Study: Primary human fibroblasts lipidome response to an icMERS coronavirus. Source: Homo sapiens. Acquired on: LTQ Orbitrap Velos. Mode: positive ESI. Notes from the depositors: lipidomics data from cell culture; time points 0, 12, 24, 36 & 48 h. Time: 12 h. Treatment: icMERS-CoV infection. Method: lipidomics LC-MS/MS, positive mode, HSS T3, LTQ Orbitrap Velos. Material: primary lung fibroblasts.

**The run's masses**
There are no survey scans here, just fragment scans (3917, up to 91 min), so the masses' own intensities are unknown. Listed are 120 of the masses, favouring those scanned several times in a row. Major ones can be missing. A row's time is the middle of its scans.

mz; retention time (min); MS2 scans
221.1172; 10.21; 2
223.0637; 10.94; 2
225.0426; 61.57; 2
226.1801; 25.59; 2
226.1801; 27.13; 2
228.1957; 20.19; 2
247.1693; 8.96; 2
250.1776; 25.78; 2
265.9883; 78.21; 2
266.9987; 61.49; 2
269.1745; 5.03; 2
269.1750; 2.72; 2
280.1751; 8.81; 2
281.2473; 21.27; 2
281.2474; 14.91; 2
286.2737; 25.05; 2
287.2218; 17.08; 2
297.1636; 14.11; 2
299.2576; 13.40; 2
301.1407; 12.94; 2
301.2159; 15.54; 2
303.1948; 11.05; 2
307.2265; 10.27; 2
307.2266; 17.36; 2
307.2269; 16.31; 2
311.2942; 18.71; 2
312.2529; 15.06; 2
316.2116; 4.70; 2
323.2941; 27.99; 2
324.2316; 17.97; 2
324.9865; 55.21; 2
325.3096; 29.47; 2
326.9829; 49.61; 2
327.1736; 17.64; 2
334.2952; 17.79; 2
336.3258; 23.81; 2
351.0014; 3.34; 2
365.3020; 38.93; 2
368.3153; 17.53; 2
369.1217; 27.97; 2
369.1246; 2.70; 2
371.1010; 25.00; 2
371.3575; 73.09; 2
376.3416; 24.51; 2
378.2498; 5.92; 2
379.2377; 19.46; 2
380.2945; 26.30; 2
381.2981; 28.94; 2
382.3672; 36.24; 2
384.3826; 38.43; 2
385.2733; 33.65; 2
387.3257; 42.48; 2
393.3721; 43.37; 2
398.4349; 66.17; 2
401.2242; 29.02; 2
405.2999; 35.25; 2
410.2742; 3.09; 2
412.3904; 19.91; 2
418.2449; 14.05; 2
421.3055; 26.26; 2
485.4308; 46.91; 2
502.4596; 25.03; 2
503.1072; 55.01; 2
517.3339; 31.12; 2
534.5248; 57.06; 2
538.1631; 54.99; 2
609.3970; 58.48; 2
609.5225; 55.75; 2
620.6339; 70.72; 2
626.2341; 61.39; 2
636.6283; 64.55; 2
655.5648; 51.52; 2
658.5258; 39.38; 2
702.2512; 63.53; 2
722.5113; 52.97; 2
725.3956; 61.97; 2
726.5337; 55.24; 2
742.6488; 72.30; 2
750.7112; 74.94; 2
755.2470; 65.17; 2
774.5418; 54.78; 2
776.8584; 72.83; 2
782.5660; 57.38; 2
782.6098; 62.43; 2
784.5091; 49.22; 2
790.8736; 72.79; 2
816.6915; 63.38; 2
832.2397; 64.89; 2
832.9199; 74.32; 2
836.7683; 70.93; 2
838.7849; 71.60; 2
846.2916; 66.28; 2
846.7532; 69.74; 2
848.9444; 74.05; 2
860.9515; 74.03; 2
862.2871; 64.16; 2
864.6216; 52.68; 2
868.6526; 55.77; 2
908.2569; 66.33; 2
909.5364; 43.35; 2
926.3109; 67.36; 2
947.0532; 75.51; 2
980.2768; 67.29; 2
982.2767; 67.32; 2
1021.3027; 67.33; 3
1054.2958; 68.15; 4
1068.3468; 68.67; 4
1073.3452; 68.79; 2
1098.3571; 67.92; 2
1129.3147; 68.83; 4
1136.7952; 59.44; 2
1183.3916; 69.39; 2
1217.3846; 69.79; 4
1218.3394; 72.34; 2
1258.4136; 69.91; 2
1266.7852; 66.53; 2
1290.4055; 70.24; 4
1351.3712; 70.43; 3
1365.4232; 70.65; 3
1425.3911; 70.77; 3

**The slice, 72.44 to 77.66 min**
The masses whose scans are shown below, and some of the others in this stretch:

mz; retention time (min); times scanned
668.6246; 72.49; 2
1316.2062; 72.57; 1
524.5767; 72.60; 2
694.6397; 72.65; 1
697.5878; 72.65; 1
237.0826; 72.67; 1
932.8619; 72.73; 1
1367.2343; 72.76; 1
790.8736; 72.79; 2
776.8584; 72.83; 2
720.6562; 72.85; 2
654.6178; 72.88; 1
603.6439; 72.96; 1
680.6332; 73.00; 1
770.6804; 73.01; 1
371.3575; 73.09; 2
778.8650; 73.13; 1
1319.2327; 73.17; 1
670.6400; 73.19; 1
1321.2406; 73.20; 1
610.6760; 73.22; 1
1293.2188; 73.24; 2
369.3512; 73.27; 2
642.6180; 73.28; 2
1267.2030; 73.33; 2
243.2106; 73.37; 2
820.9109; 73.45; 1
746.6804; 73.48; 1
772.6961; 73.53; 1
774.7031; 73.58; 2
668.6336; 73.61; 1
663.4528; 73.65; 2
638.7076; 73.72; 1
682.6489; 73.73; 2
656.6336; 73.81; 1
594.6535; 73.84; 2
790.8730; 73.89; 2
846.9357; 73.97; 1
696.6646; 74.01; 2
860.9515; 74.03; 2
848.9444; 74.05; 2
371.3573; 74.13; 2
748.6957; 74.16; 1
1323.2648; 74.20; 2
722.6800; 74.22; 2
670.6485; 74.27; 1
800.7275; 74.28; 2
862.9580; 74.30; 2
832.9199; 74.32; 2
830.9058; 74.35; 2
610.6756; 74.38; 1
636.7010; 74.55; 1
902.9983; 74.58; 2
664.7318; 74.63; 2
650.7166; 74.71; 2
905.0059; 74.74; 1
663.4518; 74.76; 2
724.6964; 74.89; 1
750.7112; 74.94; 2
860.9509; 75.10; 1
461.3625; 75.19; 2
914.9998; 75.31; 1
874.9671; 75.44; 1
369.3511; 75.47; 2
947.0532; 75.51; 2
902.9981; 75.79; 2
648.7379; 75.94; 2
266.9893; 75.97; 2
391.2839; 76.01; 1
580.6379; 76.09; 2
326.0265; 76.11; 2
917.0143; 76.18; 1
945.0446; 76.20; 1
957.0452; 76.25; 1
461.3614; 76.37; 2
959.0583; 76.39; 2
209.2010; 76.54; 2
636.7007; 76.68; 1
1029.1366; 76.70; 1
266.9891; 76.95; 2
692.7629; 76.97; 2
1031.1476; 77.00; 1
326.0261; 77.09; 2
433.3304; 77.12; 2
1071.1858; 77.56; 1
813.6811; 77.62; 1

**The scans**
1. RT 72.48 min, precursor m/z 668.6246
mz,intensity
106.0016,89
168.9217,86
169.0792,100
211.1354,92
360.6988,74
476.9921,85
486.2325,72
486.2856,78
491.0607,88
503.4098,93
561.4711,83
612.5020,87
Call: Best ion formula, uncertain: C45H80NO2+. What was isolated is the M+2 isotope of that ion.

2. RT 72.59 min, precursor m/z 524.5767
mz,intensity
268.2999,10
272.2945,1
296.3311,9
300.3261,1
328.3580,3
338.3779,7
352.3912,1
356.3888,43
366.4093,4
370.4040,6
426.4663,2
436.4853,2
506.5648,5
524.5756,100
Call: Ion formula C35H74NO+; adduct and structure open. Class: Organonitrogen compounds.
Assigned peaks:
- 524.5756 precursor
- 506.5648 C35H72N+
- 370.4040 C24H52NO+
- 366.4093 C25H52N+
- 356.3888 C23H50NO+
- 338.3779 C23H48N+
- 328.3580 C21H46NO+
- 296.3311 C20H42N+
- 268.2999 C18H38N+

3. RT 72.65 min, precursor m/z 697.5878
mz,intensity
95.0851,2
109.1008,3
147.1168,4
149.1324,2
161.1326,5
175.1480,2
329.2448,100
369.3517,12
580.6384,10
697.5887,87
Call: Ion C47H78NaO2+, likely [M+Na]+ of C47H78O2; structure open. Class: Steroids and steroid derivatives.
Assigned peaks:
- 697.5887 precursor
- 369.3517 C27H45+
- 329.2448 C20H34NaO2+
- 161.1326 C12H17+
- 147.1168 C11H15+

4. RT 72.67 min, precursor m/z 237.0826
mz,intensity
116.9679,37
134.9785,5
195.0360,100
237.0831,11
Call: Reads as inorganic or metal-containing ion.

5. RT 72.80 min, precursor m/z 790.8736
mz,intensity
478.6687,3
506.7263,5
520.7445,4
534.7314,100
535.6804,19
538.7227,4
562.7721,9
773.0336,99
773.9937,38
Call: Best ion formula, uncertain: C54H112NO+. A better scan would help confirm this.

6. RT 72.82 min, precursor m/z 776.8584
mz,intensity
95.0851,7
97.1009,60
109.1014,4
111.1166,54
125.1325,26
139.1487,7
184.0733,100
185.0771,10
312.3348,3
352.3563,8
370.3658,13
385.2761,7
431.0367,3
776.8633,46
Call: Low-mass fragments fit 125.1325 C9H17+, 111.1166 C8H15+, 97.1009 C7H13+, 95.0851 C7H11+.

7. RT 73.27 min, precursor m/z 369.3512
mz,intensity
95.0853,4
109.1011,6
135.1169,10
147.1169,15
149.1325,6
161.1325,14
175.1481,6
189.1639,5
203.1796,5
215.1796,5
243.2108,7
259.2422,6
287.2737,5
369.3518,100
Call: Ion formula C27H45+; adduct and structure open. Class: Steroids and steroid derivatives.
Assigned peaks:
- 369.3518 precursor
- 287.2737 C21H35+
- 259.2422 C19H31+
- 243.2108 C18H27+
- 215.1796 C16H23+
- 203.1796 C15H23+
- 189.1639 C14H21+
- 175.1481 C13H19+
- 161.1325 C12H17+
- 149.1325 C11H17+
- 147.1169 C11H15+
- 135.1169 C10H15+
- 109.1011 C8H13+
- 95.0853 C7H11+

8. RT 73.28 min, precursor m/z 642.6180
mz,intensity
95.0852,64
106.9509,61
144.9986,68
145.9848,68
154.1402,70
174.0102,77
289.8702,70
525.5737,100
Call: Best ion formula, uncertain: C43H80NO2+.

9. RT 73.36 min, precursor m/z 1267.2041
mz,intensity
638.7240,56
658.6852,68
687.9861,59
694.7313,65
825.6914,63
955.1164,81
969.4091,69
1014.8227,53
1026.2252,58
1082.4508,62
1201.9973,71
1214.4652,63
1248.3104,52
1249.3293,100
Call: Best ion formula, uncertain: C86H156NO4+. Another ion of the same compound would help confirm this. Some main peaks are unassigned, so the spectrum may be mixed.

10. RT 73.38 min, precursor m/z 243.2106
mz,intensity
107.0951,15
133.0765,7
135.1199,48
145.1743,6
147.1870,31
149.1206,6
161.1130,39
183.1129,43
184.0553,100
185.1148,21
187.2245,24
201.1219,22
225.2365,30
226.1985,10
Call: Ion formula C18H27+; adduct and structure open. A better scan would help confirm this. Some main peaks are unassigned, so the spectrum may be mixed.

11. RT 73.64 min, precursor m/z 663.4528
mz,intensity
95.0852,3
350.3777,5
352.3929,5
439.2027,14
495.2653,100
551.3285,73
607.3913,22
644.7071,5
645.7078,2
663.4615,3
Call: Likely Tris(2,4-di-tert-butylphenyl)phosphate, CC(C)(C)c1ccc(OP(=O)(Oc2ccc(C(C)(C)C)cc2C(C)(C)C)Oc2ccc(C(C)(C)C)cc2C(C)(C)C)c(C(C)(C)C)c1 (C42H63O4P, [M+H]+). Class: Organic phosphoric acids and derivatives.
Assigned peaks:
- 607.3913 C38H56O4P+
- 551.3285 C34H48O4P+
- 495.2653 C30H40O4P+
- 439.2027 C26H32O4P+
Ranked candidates for C42H63O4P [M+H]+:
- Tris(2,4-di-tert-butylphenyl)phosphate, CC(C)(C)c1ccc(OP(=O)(Oc2ccc(C(C)(C)C)cc2C(C)(C)C)Oc2ccc(C(C)(C)C)cc2C(C)(C)C)c(C(C)(C)C)c1 (0.79)
- tris(3,5-ditert-butylphenyl) phosphate, CC(C)(C)c1cc(OP(=O)(Oc2cc(C(C)(C)C)cc(C(C)(C)C)c2)Oc2cc(C(C)(C)C)cc(C(C)(C)C)c2)cc(C(C)(C)C)c1 (0.04)
- none of these (0.17)

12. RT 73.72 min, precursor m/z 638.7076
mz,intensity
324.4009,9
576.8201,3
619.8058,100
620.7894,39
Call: Reads as inorganic or metal-containing ion. A better scan would help confirm this.

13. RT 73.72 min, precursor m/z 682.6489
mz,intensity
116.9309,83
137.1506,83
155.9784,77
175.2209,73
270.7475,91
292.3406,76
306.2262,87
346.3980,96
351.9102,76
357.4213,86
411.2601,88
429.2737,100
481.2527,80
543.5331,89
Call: Best ion formula, uncertain: C46H84NO2+. A better scan would help confirm this.

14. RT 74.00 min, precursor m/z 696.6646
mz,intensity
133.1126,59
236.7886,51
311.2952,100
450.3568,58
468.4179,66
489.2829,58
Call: Best ion formula, uncertain: C47H86NO2+.

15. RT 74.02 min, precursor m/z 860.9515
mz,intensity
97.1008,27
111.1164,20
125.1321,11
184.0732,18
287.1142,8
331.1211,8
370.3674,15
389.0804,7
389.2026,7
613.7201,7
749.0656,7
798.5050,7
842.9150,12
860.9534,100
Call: Low-mass fragments fit 125.1321 C9H17+, 111.1164 C8H15+, 97.1008 C7H13+.

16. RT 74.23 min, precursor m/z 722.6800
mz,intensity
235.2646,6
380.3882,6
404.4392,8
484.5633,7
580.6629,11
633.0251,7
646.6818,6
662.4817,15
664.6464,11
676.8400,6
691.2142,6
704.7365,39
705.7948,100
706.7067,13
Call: Best ion formula, uncertain: C49H88NO2+. A better scan would help confirm this.

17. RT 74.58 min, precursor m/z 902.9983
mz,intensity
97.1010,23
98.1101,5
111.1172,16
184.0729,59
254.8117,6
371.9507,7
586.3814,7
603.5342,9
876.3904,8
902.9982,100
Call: Low-mass fragments fit 111.1172 C8H15+, 97.1010 C7H13+.

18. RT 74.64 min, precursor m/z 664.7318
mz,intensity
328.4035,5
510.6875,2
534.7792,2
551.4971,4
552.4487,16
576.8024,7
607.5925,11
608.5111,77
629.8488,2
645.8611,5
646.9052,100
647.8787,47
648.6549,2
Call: Reads as inorganic or metal-containing ion.

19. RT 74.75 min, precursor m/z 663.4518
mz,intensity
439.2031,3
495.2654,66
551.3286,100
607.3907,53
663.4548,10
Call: Likely Tris(2,4-di-tert-butylphenyl)phosphate, CC(C)(C)c1ccc(OP(=O)(Oc2ccc(C(C)(C)C)cc2C(C)(C)C)Oc2ccc(C(C)(C)C)cc2C(C)(C)C)c(C(C)(C)C)c1 (C42H63O4P, [M+H]+). Class: Organic phosphoric acids and derivatives.
Assigned peaks:
- 663.4548 precursor
- 607.3907 C38H56O4P+
- 551.3286 C34H48O4P+
- 495.2654 C30H40O4P+
Ranked candidates for C42H63O4P [M+H]+:
- Tris(2,4-di-tert-butylphenyl)phosphate, CC(C)(C)c1ccc(OP(=O)(Oc2ccc(C(C)(C)C)cc2C(C)(C)C)Oc2ccc(C(C)(C)C)cc2C(C)(C)C)c(C(C)(C)C)c1 (0.80)
- tris(3,5-ditert-butylphenyl) phosphate, CC(C)(C)c1cc(OP(=O)(Oc2cc(C(C)(C)C)cc(C(C)(C)C)c2)Oc2cc(C(C)(C)C)cc(C(C)(C)C)c2)cc(C(C)(C)C)c1 (0.04)
- none of these (0.16)

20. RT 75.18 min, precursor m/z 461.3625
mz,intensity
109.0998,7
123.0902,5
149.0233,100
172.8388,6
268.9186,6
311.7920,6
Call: Best ion formula, uncertain: C29H49O4+.
Assigned peaks:
- 149.0233 C8H5O3+
Ranked candidates for C29H48O4 [M+H]+:
- 1-O-decyl 2-O-undecyl benzene-1,2-dicarboxylate, CCCCCCCCCCCOC(=O)c1ccccc1C(=O)OCCCCCCCCCC (0.17)
- 1-O-decyl 2-O-(9-methyldecyl) benzene-1,2-dicarboxylate, CCCCCCCCCCOC(=O)c1ccccc1C(=O)OCCCCCCCCC(C)C (0.05)
- 1-O-hexadecyl 2-O-(3-methylbutyl) benzene-1,2-dicarboxylate, CCCCCCCCCCCCCCCCOC(=O)c1ccccc1C(=O)OCCC(C)C (0.04)
- 2-O-hexan-3-yl 1-O-pentadecyl benzene-1,2-dicarboxylate, CCCCCCCCCCCCCCCOC(=O)c1ccccc1C(=O)OC(CC)CCC (0.03)
- 2-O-(8-methylnonyl) 1-O-undecyl benzene-1,2-dicarboxylate, CCCCCCCCCCCOC(=O)c1ccccc1C(=O)OCCCCCCCC(C)C (0.03)
- none of these (0.68)

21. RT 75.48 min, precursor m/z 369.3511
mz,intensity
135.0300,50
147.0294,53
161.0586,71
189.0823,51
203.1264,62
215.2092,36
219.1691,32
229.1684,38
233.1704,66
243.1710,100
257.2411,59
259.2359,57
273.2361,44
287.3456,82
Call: Ion formula C27H45+; adduct and structure open. A better scan would help confirm this. Some main peaks are unassigned, so the spectrum may be mixed.

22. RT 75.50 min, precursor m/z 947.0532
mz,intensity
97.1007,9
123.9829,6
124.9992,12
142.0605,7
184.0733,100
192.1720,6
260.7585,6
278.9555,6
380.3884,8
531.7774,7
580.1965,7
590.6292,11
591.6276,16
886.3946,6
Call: Low-mass fragments fit 142.0605 C5H8N3O2+, 97.1007 C7H13+.

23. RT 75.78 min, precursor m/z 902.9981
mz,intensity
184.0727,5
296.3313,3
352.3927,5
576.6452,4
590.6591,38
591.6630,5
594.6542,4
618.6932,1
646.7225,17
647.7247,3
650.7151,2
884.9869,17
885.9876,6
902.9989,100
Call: Best ion formula, uncertain: C62H128NO+.
Assigned peaks:
- 902.9989 precursor
- 884.9869 C62H126N+
- 650.7151 C44H92NO+
- 646.7225 C45H92N+
- 594.6542 C40H84NO+
- 590.6591 C41H84N+
- 576.6452 C40H82N+
- 352.3927 C24H50N+
- 296.3313 C20H42N+
Ranked candidates for C62H127NO [M+H]+:
- CCCCCCCCCCCCCCCCCCCCCC[N+]([O-])(CCCCCCCCCCCCCCCCCC)CCCCCCCCCCCCCCCCCCCCCC (in silico) (0.17)
- none of these (0.83)

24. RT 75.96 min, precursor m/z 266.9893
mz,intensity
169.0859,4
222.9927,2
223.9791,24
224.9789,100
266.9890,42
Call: Reads as inorganic or metal-containing ion.

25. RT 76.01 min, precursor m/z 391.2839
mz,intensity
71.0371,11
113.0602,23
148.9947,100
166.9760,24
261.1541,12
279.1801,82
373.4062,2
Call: Best ion formula, uncertain: C24H39O4+. Some main peaks are unassigned, so the spectrum may be mixed.

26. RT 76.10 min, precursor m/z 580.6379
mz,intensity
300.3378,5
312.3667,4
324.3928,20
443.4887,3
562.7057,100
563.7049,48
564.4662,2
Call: Reads as inorganic or metal-containing ion.

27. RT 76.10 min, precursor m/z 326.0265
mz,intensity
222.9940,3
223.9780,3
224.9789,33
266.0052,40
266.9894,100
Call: Losses from the precursor: C2H4O2 to 266.0052. Tentative formulas, best first: C12H12N3O4S2+ 0.60; C14H7F3NO5+ 0.31. The first would be C12H11N3O4S2 as [M+H]+. Assuming C12H12N3O4S2+: assigned ions: 266.9894 C10H7N2O3S2+, 266.0052 C10H8N3O2S2+, 224.9789 C8H5N2O2S2+.

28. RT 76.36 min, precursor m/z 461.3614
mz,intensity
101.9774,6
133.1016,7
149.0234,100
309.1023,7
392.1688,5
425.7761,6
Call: Best ion formula, uncertain: C29H49O4+.
Assigned peaks:
- 149.0234 C8H5O3+
- 133.1016 C10H13+
Ranked candidates for C29H48O4 [M+H]+:
- 1-O-decyl 2-O-undecyl benzene-1,2-dicarboxylate, CCCCCCCCCCCOC(=O)c1ccccc1C(=O)OCCCCCCCCCC (0.17)
- 1-O-decyl 2-O-(9-methyldecyl) benzene-1,2-dicarboxylate, CCCCCCCCCCOC(=O)c1ccccc1C(=O)OCCCCCCCCC(C)C (0.06)
- 1-O-hexadecyl 2-O-(3-methylbutyl) benzene-1,2-dicarboxylate, CCCCCCCCCCCCCCCCOC(=O)c1ccccc1C(=O)OCCC(C)C (0.04)
- 2-O-hexan-3-yl 1-O-pentadecyl benzene-1,2-dicarboxylate, CCCCCCCCCCCCCCCOC(=O)c1ccccc1C(=O)OC(CC)CCC (0.03)
- 2-O-(8-methylnonyl) 1-O-undecyl benzene-1,2-dicarboxylate, CCCCCCCCCCCOC(=O)c1ccccc1C(=O)OCCCCCCCC(C)C (0.03)
- none of these (0.67)

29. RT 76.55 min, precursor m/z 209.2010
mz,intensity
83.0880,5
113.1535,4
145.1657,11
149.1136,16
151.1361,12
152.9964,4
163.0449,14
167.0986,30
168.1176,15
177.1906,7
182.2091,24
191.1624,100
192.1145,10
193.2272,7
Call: Ion formula C13H25N2+; adduct and structure open. A better scan would help confirm this. Some main peaks are unassigned, so the spectrum may be mixed.

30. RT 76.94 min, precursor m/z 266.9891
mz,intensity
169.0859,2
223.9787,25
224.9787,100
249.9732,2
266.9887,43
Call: Reads as inorganic or metal-containing ion.

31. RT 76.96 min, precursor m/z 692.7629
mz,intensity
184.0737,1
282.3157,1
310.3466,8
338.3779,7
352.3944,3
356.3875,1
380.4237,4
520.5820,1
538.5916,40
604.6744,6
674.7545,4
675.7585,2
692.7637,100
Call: Tentative formulas, best first: C47H98NO+ 0.76. The first would be C47H97NO as [M+H]+. Assuming C47H98NO+: fragments: 674.7545 C47H96N+, 604.6744 C42H86N+, 538.5916 C36H76NO+, 380.4237 C26H54N+, 352.3944 C24H50N+, 338.3779 C23H48N+, 310.3466 C21H44N+.

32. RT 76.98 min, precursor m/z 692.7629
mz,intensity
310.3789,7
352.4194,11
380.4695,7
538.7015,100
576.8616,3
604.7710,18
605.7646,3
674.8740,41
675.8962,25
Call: Reads as inorganic or metal-containing ion.

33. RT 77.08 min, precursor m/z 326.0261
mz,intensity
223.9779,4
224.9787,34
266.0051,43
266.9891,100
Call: Losses from the precursor: C2H4O2 to 266.0051. Tentative formulas, best first: C12H12N3O4S2+ 0.83; C14H7F3NO5+ 0.15. The first would be C12H11N3O4S2 as [M+H]+. Assuming C12H12N3O4S2+: fragment formulas: 266.9891 C10H7N2O3S2+, 266.0051 C10H8N3O2S2+, 224.9787 C8H5N2O2S2+.

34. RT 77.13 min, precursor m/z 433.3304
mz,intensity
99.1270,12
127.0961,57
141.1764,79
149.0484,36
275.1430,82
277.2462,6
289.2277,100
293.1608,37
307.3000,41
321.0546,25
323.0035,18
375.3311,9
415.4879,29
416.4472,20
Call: Best ion formula, uncertain: C27H45O4+. A better scan would help confirm this. Some main peaks are unassigned, so the spectrum may be mixed.

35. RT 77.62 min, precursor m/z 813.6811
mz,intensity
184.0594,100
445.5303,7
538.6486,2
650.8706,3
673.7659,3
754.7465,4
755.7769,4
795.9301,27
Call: Best ion formula, uncertain: C47H94N2O6P+. A better scan would help confirm this.

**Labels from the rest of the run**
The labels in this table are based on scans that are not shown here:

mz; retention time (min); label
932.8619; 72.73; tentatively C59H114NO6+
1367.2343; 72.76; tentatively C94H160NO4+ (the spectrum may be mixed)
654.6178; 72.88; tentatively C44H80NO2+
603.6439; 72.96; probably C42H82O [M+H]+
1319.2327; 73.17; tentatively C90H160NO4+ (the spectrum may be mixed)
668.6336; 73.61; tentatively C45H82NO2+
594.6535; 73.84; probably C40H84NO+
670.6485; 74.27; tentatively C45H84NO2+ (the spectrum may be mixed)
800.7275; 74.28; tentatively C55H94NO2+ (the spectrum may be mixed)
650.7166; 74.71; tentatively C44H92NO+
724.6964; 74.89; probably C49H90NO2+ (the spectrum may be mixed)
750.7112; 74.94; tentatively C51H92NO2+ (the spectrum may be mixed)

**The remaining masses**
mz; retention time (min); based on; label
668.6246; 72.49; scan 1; perhaps an isotope peak of C45H80NO2+
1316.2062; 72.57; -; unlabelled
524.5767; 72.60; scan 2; C35H74NO+
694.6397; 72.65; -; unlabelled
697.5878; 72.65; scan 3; probably C47H78O2 [M+Na]+
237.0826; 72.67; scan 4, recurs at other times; probably an inorganic or metal-containing ion (perhaps background, or a peak's tail)
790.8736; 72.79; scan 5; tentatively C54H112NO+
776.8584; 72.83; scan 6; unlabelled
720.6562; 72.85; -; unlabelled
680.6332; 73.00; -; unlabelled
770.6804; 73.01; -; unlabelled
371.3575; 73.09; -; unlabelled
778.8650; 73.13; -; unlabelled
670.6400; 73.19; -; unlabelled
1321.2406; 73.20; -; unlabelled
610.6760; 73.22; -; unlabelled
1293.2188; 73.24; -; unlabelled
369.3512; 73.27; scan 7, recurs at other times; C27H45+ (perhaps background, or a peak's tail)
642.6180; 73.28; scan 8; tentatively C43H80NO2+
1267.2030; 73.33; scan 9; tentatively C86H156NO4+ (the spectrum may be mixed)
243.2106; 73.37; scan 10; probably C18H27+ (the spectrum may be mixed)
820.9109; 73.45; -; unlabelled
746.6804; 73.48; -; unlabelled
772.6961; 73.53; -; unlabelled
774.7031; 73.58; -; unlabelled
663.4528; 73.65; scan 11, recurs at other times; likely Tris(2,4-di-tert-butylphenyl)phosphate, C42H63O4P [M+H]+, usually a lab contaminant (perhaps background, or a peak's tail)
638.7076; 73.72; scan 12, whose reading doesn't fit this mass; unlabelled
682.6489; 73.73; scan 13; tentatively C46H84NO2+
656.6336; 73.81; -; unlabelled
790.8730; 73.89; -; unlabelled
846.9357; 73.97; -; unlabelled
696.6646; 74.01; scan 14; tentatively C47H86NO2+
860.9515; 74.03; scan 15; unlabelled
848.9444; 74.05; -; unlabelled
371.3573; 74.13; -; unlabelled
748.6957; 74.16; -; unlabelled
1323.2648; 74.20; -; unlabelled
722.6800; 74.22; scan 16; tentatively C49H88NO2+
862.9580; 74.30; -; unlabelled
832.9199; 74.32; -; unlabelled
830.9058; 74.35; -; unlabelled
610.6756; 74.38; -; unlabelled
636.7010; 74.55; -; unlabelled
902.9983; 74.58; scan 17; unlabelled
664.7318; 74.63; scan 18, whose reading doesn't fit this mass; unlabelled
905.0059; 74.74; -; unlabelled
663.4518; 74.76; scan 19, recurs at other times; likely Tris(2,4-di-tert-butylphenyl)phosphate, C42H63O4P [M+H]+, usually a lab contaminant (perhaps background, or a peak's tail)
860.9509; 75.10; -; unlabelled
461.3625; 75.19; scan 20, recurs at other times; tentatively C29H49O4+ (perhaps background, or a peak's tail)
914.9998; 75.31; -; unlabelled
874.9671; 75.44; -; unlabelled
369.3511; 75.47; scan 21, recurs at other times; probably C27H45+ (the spectrum may be mixed) (perhaps background, or a peak's tail)
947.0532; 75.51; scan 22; unlabelled
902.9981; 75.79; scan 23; tentatively C62H128NO+
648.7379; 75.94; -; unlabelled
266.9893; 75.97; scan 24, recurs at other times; probably an inorganic or metal-containing ion (perhaps background, or a peak's tail)
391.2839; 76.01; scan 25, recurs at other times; tentatively C24H39O4+ (the spectrum may be mixed) (perhaps background, or a peak's tail)
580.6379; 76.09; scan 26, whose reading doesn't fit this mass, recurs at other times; unlabelled (perhaps background, or a peak's tail)
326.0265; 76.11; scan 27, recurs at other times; unlabelled (perhaps background, or a peak's tail)
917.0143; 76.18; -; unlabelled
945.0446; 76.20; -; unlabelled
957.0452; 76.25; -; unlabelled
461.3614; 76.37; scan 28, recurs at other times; tentatively C29H49O4+ (perhaps background, or a peak's tail)
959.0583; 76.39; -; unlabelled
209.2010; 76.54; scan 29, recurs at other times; probably C13H25N2+ (the spectrum may be mixed) (perhaps background, or a peak's tail)
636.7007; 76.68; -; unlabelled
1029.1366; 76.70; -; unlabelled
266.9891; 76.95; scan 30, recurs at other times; probably an inorganic or metal-containing ion (perhaps background, or a peak's tail)
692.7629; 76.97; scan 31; unlabelled
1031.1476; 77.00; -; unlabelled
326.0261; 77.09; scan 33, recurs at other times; unlabelled (perhaps background, or a peak's tail)
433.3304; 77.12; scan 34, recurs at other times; tentatively C27H45O4+ (the spectrum may be mixed) (perhaps background, or a peak's tail)
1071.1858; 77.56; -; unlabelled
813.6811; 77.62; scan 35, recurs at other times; tentatively C47H94N2O6P+ (perhaps background, or a peak's tail)